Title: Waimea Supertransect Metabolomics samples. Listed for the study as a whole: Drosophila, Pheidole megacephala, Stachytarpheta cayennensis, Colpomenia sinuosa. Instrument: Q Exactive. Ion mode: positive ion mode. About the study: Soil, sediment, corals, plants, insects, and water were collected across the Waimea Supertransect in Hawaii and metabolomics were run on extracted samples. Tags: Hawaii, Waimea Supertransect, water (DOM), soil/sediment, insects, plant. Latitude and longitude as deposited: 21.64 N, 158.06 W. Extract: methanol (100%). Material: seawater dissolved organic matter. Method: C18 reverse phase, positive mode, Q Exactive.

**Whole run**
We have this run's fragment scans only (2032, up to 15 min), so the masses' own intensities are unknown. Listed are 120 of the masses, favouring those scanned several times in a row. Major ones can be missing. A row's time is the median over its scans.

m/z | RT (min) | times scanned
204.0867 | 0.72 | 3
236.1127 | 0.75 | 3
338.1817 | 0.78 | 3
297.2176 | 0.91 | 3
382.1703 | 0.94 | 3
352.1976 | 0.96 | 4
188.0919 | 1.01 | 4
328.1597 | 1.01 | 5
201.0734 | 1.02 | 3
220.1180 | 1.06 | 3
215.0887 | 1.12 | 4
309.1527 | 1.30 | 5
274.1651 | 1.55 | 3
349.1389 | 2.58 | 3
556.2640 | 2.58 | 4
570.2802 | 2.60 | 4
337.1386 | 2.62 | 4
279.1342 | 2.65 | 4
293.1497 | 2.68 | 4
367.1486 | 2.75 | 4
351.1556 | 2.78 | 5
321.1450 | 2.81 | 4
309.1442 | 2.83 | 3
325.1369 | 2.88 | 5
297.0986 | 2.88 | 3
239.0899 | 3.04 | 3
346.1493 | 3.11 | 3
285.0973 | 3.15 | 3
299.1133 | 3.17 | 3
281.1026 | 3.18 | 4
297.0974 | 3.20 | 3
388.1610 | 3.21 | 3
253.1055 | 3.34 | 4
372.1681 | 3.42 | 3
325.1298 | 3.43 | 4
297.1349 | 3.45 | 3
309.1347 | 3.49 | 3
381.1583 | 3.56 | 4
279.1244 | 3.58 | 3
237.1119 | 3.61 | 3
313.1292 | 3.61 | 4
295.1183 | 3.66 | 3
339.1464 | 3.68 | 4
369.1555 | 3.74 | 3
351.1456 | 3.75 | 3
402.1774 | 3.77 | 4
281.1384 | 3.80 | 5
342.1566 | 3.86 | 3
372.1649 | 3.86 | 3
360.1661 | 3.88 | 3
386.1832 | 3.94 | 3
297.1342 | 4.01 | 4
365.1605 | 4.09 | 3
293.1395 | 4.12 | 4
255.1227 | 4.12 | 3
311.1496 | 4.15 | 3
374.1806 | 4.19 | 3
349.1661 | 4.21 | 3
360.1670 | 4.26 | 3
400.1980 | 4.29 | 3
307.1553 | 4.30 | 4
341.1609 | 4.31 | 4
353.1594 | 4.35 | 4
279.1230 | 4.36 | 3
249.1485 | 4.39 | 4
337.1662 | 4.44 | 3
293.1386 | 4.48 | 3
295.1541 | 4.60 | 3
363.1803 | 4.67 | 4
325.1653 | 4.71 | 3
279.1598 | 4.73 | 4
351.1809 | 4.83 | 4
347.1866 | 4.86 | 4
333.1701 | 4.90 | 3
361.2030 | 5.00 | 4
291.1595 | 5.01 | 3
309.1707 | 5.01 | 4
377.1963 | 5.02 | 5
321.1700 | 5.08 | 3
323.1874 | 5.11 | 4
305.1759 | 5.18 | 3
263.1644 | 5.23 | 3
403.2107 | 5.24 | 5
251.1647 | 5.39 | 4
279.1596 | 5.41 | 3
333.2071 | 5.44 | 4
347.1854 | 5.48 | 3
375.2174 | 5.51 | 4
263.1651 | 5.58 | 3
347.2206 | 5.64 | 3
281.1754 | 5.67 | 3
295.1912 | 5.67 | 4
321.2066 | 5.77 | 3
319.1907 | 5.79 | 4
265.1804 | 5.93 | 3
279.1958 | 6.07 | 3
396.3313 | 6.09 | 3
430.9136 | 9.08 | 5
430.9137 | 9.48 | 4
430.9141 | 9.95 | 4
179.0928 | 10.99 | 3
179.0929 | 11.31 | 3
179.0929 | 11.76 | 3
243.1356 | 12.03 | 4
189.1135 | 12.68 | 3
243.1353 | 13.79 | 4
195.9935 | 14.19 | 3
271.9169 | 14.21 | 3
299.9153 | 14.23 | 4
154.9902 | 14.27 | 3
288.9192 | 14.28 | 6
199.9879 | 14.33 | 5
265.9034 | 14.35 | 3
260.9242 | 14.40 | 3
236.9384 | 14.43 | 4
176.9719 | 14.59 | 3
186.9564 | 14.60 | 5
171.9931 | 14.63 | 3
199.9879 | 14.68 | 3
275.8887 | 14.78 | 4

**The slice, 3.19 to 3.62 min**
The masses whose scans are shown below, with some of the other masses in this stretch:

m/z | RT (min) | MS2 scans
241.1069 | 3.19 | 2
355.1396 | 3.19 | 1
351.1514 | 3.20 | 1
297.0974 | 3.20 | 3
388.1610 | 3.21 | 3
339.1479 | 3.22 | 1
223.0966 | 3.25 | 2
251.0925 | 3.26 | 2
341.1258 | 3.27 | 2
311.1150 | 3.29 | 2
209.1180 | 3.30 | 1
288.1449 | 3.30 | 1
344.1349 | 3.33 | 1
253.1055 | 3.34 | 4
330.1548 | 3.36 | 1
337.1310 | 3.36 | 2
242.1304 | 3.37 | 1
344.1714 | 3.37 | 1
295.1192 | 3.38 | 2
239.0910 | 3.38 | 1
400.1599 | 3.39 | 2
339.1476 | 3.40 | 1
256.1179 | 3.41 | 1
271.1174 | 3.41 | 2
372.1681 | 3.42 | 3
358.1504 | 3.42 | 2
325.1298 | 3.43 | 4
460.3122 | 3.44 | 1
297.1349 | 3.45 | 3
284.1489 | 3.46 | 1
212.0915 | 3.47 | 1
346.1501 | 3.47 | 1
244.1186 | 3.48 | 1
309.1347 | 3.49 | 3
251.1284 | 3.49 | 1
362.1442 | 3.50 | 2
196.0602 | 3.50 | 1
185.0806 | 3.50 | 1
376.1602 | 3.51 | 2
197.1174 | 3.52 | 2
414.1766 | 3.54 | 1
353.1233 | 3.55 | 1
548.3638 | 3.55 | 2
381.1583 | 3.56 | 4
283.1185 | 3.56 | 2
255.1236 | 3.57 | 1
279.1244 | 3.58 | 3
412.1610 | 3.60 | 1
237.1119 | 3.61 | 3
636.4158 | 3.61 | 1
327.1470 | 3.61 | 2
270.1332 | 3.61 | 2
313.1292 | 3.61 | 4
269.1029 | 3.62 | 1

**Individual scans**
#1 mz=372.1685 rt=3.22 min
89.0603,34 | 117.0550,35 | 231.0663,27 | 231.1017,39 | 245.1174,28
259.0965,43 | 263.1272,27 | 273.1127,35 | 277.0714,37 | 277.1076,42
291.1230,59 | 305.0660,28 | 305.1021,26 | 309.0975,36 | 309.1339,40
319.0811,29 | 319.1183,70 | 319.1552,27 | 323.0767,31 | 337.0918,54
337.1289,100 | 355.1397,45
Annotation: Small ions: 117.0550 C5H9O3+, 89.0603 C4H9O2+. Commonly read as 89.0603 (polyethylene glycol unit), though other structures fit.

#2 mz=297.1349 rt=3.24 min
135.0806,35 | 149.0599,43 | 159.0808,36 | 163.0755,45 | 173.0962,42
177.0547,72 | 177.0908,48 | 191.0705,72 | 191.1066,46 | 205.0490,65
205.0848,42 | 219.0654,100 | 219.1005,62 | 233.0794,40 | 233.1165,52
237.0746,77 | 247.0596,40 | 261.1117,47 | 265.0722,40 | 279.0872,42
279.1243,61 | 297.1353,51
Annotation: Ion C15H21O6+, likely [M+H]+ of C15H20O6; structure open.
Peaks: 135.0806 = C9H11O+; 149.0599 = C9H9O2+; 159.0808 = C11H11O+; 163.0755 = C10H11O2+; 173.0962 = C12H13O+; 177.0547 = C10H9O3+; 191.0705 = C11H11O3+; 191.1066 = C12H15O2+; 219.0654 = C12H11O4+; 279.1243 = C15H19O5+; 297.1353 = C15H21O6+ precursor

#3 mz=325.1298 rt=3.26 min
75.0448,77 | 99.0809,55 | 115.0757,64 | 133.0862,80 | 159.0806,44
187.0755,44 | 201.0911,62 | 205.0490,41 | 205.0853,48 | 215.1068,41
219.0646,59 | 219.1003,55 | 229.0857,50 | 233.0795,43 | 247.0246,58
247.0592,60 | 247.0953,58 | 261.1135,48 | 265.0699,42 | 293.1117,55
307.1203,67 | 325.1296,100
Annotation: Best ion formula, uncertain: C16H21O7+.
Peaks: 75.0448 = C3H7O2+; 99.0809 = C6H11O+; 115.0757 = C6H11O2+; 133.0862 = C6H13O3+; 159.0806 = C11H11O+; 187.0755 = C12H11O2+; 201.0911 = C13H13O2+; 215.1068 = C14H15O2+; 229.0857 = C14H13O3+; 261.1135 = C15H17O4+; 307.1203 = C16H19O6+; 325.1296 = C16H21O7+ precursor

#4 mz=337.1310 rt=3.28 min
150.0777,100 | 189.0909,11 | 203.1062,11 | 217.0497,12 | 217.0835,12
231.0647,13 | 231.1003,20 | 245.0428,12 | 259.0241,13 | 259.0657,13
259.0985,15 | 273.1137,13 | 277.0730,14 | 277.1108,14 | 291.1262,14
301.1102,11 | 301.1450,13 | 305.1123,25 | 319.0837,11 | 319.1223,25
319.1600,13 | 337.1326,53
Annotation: Neutral losses: H2O to 319.1223, 2 H2O to 301.1102, CH2O2 to 291.1262, C2H4O2 to 277.1108.

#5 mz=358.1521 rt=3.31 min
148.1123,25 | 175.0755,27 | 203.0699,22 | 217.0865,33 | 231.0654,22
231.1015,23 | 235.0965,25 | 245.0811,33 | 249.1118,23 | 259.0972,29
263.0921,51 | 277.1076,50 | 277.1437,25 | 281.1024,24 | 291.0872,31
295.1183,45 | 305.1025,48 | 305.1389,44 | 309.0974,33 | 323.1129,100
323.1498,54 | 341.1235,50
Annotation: Composition C16H24NO8+; not identified further.
Peaks: 175.0755 = C11H11O2+; 217.0865 = C13H13O3+; 231.0654 = C13H11O4+; 231.1015 = C14H15O3+; 235.0965 = C13H15O4+; 245.0811 = C14H13O4+; 259.0972 = C15H15O4+; 263.0921 = C14H15O5+; 277.1076 = C15H17O5+; 281.1024 = C14H17O6+; 291.0872 = C15H15O6+; 295.1183 = C15H19O6+; 305.1025 = C16H17O6+; 309.0974 = C15H17O7+; 323.1129 = C16H19O7+; 341.1235 = C16H21O8+

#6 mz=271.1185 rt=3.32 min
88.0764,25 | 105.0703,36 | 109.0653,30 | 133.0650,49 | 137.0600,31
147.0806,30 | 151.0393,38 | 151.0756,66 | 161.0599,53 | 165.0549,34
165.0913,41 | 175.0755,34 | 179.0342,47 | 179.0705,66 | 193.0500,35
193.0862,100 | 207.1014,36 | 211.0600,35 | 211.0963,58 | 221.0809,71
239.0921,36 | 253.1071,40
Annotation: Composition C13H19O6+; not identified further.
Peaks: 105.0703 = C8H9+; 109.0653 = C7H9O+; 133.0650 = C9H9O+; 137.0600 = C8H9O2+; 147.0806 = C10H11O+; 151.0393 = C8H7O3+; 151.0756 = C9H11O2+; 161.0599 = C10H9O2+; 165.0549 = C9H9O3+; 165.0913 = C10H13O2+; 175.0755 = C11H11O2+; 179.0705 = C10H11O3+; 193.0500 = C10H9O4+; 193.0862 = C11H13O3+; 207.1014 = C12H15O3+; 211.0600 = C10H11O5+; 211.0963 = C11H15O4+; 221.0809 = C12H13O4+; 239.0921 = C12H15O5+; 253.1071 = C13H17O5+

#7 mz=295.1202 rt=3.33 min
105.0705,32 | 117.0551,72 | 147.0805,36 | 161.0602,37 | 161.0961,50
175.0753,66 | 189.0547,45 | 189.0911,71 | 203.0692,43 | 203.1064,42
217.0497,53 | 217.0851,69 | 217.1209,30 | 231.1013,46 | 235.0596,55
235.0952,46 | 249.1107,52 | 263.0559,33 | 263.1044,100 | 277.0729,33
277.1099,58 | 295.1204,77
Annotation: Best ion formula, uncertain: C15H19O6+.
Peaks: 105.0705 = C8H9+; 117.0551 = C5H9O3+; 147.0805 = C10H11O+; 161.0602 = C10H9O2+; 161.0961 = C11H13O+; 175.0753 = C11H11O2+; 189.0547 = C11H9O3+; 189.0911 = C12H13O2+; 217.0497 = C12H9O4+; 277.1099 = C15H17O5+; 295.1204 = C15H19O6+ precursor

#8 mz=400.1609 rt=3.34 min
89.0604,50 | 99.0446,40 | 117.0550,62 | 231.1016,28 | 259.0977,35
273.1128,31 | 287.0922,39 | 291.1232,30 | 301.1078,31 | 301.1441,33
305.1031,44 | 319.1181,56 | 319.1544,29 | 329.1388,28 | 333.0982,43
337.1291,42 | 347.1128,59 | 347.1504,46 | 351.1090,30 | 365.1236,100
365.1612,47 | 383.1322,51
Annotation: Ion C18H26NO9+, likely [M+NH4]+ of C18H22O9; structure open.
Peaks: 89.0604 = C4H9O2+; 99.0446 = C5H7O2+; 117.0550 = C5H9O3+; 231.1016 = C14H15O3+; 259.0977 = C15H15O4+; 273.1128 = C16H17O4+; 287.0922 = C16H15O5+; 291.1232 = C16H19O5+; 301.1078 = C17H17O5+; 305.1031 = C16H17O6+; 319.1181 = C17H19O6+; 333.0982 = C17H17O7+; 337.1291 = C17H21O7+; 347.1128 = C18H19O7+; 351.1090 = C17H19O8+; 365.1236 = C18H21O8+

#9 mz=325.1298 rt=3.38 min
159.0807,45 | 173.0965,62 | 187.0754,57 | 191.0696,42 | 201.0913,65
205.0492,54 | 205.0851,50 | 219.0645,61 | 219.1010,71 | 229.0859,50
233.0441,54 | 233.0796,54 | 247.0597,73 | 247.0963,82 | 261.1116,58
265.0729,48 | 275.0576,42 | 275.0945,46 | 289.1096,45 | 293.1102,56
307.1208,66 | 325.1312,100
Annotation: Best ion formula, uncertain: C16H21O7+. This scan alone may not settle the call.

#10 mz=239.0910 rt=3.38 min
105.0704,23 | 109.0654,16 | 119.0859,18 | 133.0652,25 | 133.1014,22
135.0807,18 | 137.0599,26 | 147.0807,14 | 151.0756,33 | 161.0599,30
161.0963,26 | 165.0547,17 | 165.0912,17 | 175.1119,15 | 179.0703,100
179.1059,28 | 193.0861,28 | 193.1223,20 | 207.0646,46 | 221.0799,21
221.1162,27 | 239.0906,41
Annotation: Ion C12H15O5+, likely [M+H]+ of C12H14O5; structure open.
Peaks: 105.0704 = C8H9+; 109.0654 = C7H9O+; 119.0859 = C9H11+; 133.0652 = C9H9O+; 133.1014 = C10H13+; 135.0807 = C9H11O+; 137.0599 = C8H9O2+; 147.0807 = C10H11O+; 151.0756 = C9H11O2+; 161.0599 = C10H9O2+; 161.0963 = C11H13O+; 165.0547 = C9H9O3+; 165.0912 = C10H13O2+; 179.0703 = C10H11O3+; 193.0861 = C11H13O3+; 239.0906 = C12H15O5+ precursor

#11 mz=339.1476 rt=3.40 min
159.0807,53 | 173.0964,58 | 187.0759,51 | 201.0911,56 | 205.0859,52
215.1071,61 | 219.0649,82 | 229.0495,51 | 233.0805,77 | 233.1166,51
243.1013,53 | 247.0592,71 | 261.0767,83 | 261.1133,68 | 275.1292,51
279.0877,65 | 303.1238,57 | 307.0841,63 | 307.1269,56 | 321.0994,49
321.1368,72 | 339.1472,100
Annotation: Reads as metal adduct ion.

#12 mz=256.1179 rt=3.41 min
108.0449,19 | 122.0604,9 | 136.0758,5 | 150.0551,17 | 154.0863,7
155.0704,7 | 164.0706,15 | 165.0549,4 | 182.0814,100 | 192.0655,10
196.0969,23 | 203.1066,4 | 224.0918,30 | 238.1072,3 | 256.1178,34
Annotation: Composition C12H18NO5+; not identified further.
Peaks: 108.0449 = C6H6NO+; 122.0604 = C7H8NO+; 136.0758 = C8H10NO+; 150.0551 = C8H8NO2+; 154.0863 = C8H12NO2+; 155.0704 = C8H11O3+; 164.0706 = C9H10NO2+; 165.0549 = C9H9O3+; 182.0814 = C9H12NO3+; 192.0655 = C10H10NO3+; 196.0969 = C10H14NO3+; 224.0918 = C11H14NO4+; 256.1178 = C12H18NO5+ precursor

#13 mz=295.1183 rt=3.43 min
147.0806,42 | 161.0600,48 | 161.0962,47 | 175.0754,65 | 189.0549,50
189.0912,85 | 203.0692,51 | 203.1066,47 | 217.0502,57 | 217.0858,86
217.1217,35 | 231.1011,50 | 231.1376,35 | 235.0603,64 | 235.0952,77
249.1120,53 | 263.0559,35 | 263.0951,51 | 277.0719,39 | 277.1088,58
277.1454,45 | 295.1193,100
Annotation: Composition C15H19O6+; not identified further.
Peaks: 147.0806 = C10H11O+; 161.0600 = C10H9O2+; 161.0962 = C11H13O+; 175.0754 = C11H11O2+; 189.0549 = C11H9O3+; 189.0912 = C12H13O2+; 203.1066 = C13H15O2+; 217.0502 = C12H9O4+; 217.0858 = C13H13O3+; 235.0603 = C12H11O5+; 249.1120 = C14H17O4+; 277.1088 = C15H17O5+; 295.1193 = C15H19O6+ precursor

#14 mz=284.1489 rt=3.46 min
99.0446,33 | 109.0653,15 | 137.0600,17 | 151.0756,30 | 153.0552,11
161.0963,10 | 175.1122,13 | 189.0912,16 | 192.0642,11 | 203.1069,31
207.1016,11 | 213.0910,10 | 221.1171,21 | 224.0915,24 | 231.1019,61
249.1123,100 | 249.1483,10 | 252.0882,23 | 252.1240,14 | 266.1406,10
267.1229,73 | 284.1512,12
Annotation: Composition C14H22NO5+; not identified further.
Peaks: 99.0446 = C5H7O2+; 109.0653 = C7H9O+; 137.0600 = C8H9O2+; 151.0756 = C9H11O2+; 153.0552 = C8H9O3+; 161.0963 = C11H13O+; 175.1122 = C12H15O+; 189.0912 = C12H13O2+; 203.1069 = C13H15O2+; 207.1016 = C12H15O3+; 213.0910 = C14H13O2+; 221.1171 = C13H17O3+; 231.1019 = C14H15O3+; 249.1123 = C14H17O4+; 252.1240 = C13H18NO4+; 266.1406 = C14H20NO4+; 267.1229 = C14H19O5+; 284.1512 = C14H22NO5+ precursor

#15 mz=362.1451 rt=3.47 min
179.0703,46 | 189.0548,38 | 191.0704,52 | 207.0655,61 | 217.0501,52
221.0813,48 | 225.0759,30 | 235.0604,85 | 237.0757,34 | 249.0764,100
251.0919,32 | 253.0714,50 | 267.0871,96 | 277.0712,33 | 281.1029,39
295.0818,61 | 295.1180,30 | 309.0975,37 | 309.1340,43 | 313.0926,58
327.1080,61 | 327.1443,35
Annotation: Ion C15H24NO9+, likely [M+NH4]+ of C15H20O9; structure open.
Peaks: 179.0703 = C10H11O3+; 189.0548 = C11H9O3+; 191.0704 = C11H11O3+; 217.0501 = C12H9O4+; 221.0813 = C12H13O4+; 225.0759 = C11H13O5+; 235.0604 = C12H11O5+; 237.0757 = C12H13O5+; 249.0764 = C13H13O5+; 251.0919 = C13H15O5+; 253.0714 = C12H13O6+; 267.0871 = C13H15O6+; 277.0712 = C14H13O6+; 281.1029 = C14H17O6+; 295.0818 = C14H15O7+; 309.0975 = C15H17O7+; 313.0926 = C14H17O8+; 327.1080 = C15H19O8+

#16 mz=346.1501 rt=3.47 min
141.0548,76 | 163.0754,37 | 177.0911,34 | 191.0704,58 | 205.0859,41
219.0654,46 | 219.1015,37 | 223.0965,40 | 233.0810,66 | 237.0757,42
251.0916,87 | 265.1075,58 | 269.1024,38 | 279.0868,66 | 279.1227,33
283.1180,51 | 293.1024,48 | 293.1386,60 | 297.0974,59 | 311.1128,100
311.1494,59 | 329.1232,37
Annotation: Ion C15H24NO8+, likely [M+NH4]+ of C15H20O8; structure open.
Peaks: 141.0548 = C7H9O3+; 163.0754 = C10H11O2+; 177.0911 = C11H13O2+; 205.0859 = C12H13O3+; 219.0654 = C12H11O4+; 219.1015 = C13H15O3+; 223.0965 = C12H15O4+; 233.0810 = C13H13O4+; 237.0757 = C12H13O5+; 251.0916 = C13H15O5+; 265.1075 = C14H17O5+; 269.1024 = C13H17O6+; 279.0868 = C14H15O6+; 283.1180 = C14H19O6+; 293.1024 = C15H17O6+; 297.0974 = C14H17O7+; 311.1128 = C15H19O7+; 329.1232 = C15H21O8+

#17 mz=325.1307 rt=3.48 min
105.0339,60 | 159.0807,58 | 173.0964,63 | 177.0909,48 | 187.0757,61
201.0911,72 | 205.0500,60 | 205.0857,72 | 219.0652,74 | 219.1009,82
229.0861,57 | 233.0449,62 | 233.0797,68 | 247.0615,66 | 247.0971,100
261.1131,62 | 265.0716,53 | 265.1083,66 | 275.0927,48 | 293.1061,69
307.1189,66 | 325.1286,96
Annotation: Ion C16H21O7+, likely [M+H]+ of C16H20O7; structure open.
Peaks: 105.0339 = C7H5O+; 159.0807 = C11H11O+; 173.0964 = C12H13O+; 177.0909 = C11H13O2+; 187.0757 = C12H11O2+; 201.0911 = C13H13O2+; 205.0500 = C11H9O4+; 219.0652 = C12H11O4+; 229.0861 = C14H13O3+; 247.0615 = C13H11O5+; 247.0971 = C14H15O4+; 261.1131 = C15H17O4+; 265.0716 = C13H13O6+; 265.1083 = C14H17O5+; 275.0927 = C15H15O5+; 307.1189 = C16H19O6+; 325.1286 = C16H21O7+ precursor

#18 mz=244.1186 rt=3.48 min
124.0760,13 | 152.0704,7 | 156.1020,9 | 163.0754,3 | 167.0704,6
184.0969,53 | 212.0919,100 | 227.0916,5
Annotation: Ion C11H18NO5+, likely [M+H]+ of C11H17NO5; structure open. Class: Carboxylic acids and derivatives.
Peaks: 124.0760 = C7H10NO+; 152.0704 = C8H10NO2+; 156.1020 = C8H14NO2+; 167.0704 = C9H11O3+; 184.0969 = C9H14NO3+; 212.0919 = C10H14NO4+; 227.0916 = C11H15O5+

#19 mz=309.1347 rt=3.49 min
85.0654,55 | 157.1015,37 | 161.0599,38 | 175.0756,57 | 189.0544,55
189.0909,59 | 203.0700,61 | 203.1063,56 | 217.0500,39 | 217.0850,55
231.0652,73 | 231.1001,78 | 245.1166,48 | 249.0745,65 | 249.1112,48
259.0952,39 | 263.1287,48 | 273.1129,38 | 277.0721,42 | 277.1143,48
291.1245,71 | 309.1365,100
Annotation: Ion C16H21O6+, likely [M+H]+ of C16H20O6; structure open. This scan alone may not settle the call.
Peaks: 85.0654 = C5H9O+; 157.1015 = C12H13+; 161.0599 = C10H9O2+; 175.0756 = C11H11O2+; 189.0909 = C12H13O2+; 231.0652 = C13H11O4+; 263.1287 = C15H19O4+; 273.1129 = C16H17O4+; 291.1245 = C16H19O5+; 309.1365 = C16H21O6+ precursor

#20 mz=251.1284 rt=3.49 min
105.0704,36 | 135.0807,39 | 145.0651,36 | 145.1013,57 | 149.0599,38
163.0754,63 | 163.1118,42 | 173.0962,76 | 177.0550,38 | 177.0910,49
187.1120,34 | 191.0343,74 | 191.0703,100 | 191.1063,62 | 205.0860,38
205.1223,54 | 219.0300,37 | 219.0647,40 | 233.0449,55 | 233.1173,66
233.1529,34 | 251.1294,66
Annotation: Composition C14H19O4+; not identified further.
Peaks: 105.0704 = C8H9+; 135.0807 = C9H11O+; 145.0651 = C10H9O+; 145.1013 = C11H13+; 149.0599 = C9H9O2+; 163.0754 = C10H11O2+; 163.1118 = C11H15O+; 173.0962 = C12H13O+; 177.0550 = C10H9O3+; 177.0910 = C11H13O2+; 187.1120 = C13H15O+; 191.0703 = C11H11O3+; 205.0860 = C12H13O3+; 205.1223 = C13H17O2+; 233.1173 = C14H17O3+; 251.1294 = C14H19O4+ precursor

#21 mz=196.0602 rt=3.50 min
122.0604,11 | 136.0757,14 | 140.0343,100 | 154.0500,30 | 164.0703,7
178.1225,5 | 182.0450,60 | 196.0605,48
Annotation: Composition C9H10NO4+; not identified further. Class: Pyridines and derivatives.
Peaks: 122.0604 = C7H8NO+; 140.0343 = C6H6NO3+; 154.0500 = C7H8NO3+; 182.0450 = C8H8NO4+; 196.0605 = C9H10NO4+ precursor

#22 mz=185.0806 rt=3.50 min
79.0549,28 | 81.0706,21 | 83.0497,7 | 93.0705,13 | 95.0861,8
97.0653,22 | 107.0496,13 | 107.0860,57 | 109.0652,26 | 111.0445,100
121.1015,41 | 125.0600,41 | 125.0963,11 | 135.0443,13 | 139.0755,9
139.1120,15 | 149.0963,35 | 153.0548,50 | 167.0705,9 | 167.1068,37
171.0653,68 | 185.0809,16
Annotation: Composition C9H13O4+; not identified further.
Peaks: 79.0549 = C6H7+; 81.0706 = C6H9+; 83.0497 = C5H7O+; 93.0705 = C7H9+; 95.0861 = C7H11+; 97.0653 = C6H9O+; 107.0496 = C7H7O+; 107.0860 = C8H11+; 109.0652 = C7H9O+; 111.0445 = C6H7O2+; 125.0600 = C7H9O2+; 135.0443 = C8H7O2+; 139.0755 = C8H11O2+; 153.0548 = C8H9O3+; 167.0705 = C9H11O3+; 171.0653 = C8H11O4+; 185.0809 = C9H13O4+ precursor

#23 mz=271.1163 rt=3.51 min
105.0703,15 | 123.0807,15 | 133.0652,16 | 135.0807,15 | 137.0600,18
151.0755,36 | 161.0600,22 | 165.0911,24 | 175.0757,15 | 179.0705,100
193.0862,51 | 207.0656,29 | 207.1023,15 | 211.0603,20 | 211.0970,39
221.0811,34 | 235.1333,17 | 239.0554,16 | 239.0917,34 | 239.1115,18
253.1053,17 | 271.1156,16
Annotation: Composition C13H19O6+; not identified further.
Peaks: 105.0703 = C8H9+; 123.0807 = C8H11O+; 133.0652 = C9H9O+; 135.0807 = C9H11O+; 137.0600 = C8H9O2+; 151.0755 = C9H11O2+; 161.0600 = C10H9O2+; 165.0911 = C10H13O2+; 175.0757 = C11H11O2+; 179.0705 = C10H11O3+; 193.0862 = C11H13O3+; 207.0656 = C11H11O4+; 207.1023 = C12H15O3+; 211.0603 = C10H11O5+; 211.0970 = C11H15O4+; 221.0811 = C12H13O4+; 239.0917 = C12H15O5+

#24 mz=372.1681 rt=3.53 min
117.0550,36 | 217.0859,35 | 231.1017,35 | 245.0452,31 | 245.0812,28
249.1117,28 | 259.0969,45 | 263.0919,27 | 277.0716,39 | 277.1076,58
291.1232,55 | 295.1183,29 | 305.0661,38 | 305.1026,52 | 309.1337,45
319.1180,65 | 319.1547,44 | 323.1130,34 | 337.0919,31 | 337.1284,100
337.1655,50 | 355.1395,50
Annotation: Ion C17H26NO8+, likely [M+NH4]+ of C17H22O8; structure open.
Peaks: 117.0550 = C5H9O3+; 231.1017 = C14H15O3+; 245.0812 = C14H13O4+; 259.0969 = C15H15O4+; 263.0919 = C14H15O5+; 277.0716 = C14H13O6+; 277.1076 = C15H17O5+; 291.1232 = C16H19O5+; 295.1183 = C15H19O6+; 305.1026 = C16H17O6+; 309.1337 = C16H21O6+; 319.1180 = C17H19O6+; 323.1130 = C16H19O7+; 337.1284 = C17H21O7+; 355.1395 = C17H23O8+

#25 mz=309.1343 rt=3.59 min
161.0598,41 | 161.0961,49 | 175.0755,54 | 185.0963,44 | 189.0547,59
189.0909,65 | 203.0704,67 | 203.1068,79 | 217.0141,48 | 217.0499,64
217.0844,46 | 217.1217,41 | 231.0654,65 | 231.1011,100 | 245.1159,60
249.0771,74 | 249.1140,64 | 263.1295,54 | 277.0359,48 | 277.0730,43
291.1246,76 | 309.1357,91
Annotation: Ion C16H21O6+, likely [M+H]+ of C16H20O6; structure open.
Peaks: 161.0598 = C10H9O2+; 161.0961 = C11H13O+; 175.0755 = C11H11O2+; 185.0963 = C13H13O+; 189.0547 = C11H9O3+; 189.0909 = C12H13O2+; 203.0704 = C12H11O3+; 203.1068 = C13H15O2+; 231.0654 = C13H11O4+; 249.0771 = C13H13O5+; 249.1140 = C14H17O4+; 263.1295 = C15H19O4+; 291.1246 = C16H19O5+; 309.1357 = C16H21O6+ precursor

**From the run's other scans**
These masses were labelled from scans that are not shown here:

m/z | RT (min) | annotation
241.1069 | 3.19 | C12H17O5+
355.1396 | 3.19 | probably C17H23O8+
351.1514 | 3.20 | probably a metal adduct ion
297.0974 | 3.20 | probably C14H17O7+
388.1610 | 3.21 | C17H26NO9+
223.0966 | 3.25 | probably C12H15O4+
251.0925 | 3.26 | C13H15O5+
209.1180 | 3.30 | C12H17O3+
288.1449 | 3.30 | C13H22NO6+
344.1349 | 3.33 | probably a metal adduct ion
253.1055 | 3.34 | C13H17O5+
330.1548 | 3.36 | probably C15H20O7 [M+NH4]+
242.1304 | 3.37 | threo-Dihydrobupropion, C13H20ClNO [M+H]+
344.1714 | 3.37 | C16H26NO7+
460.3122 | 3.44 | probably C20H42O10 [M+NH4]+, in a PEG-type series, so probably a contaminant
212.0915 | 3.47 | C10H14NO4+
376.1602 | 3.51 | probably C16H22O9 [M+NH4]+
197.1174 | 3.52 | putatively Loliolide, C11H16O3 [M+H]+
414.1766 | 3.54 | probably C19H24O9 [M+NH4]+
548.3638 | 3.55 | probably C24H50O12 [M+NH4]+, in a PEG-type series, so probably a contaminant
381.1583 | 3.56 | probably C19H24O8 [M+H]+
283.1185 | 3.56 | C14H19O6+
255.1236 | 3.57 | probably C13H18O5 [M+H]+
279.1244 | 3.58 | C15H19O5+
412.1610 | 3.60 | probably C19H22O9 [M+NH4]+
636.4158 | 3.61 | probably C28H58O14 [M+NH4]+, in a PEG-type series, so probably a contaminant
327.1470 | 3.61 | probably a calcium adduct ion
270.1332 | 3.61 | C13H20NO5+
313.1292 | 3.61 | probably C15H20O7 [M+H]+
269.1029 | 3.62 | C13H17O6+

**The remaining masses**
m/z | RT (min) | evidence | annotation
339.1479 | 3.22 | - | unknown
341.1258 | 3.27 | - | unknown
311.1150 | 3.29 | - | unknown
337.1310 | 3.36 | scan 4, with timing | probably [M+H-H2O]+ of the molecule that gives 372.1681 (C17H22O8)
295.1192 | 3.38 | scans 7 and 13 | tentatively C15H19O6+
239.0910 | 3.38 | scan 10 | probably C12H14O5 [M+H]+
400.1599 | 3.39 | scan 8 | probably C18H22O9 [M+NH4]+
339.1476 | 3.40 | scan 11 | probably a metal adduct ion
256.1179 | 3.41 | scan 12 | C12H18NO5+
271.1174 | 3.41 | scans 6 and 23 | C13H19O6+
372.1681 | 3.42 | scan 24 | probably C17H22O8 [M+NH4]+
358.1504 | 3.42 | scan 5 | C16H24NO8+
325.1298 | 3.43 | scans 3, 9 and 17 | probably C16H20O7 [M+H]+
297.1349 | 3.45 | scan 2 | probably C15H20O6 [M+H]+
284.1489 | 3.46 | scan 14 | C14H22NO5+
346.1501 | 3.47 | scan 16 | probably C15H20O8 [M+NH4]+
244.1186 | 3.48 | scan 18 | probably C11H17NO5 [M+H]+
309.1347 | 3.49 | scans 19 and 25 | probably C16H20O6 [M+H]+
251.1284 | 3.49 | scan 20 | C14H19O4+
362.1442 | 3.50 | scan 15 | probably C15H20O9 [M+NH4]+
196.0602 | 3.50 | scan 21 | C9H10NO4+
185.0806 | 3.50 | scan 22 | C9H13O4+
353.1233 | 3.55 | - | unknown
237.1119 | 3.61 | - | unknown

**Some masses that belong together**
- At 3.42 min, 2 masses probably come from one molecule, C17H22O8: 372.1681 [M+NH4]+ and 337.1310 [M+H-H2O]+.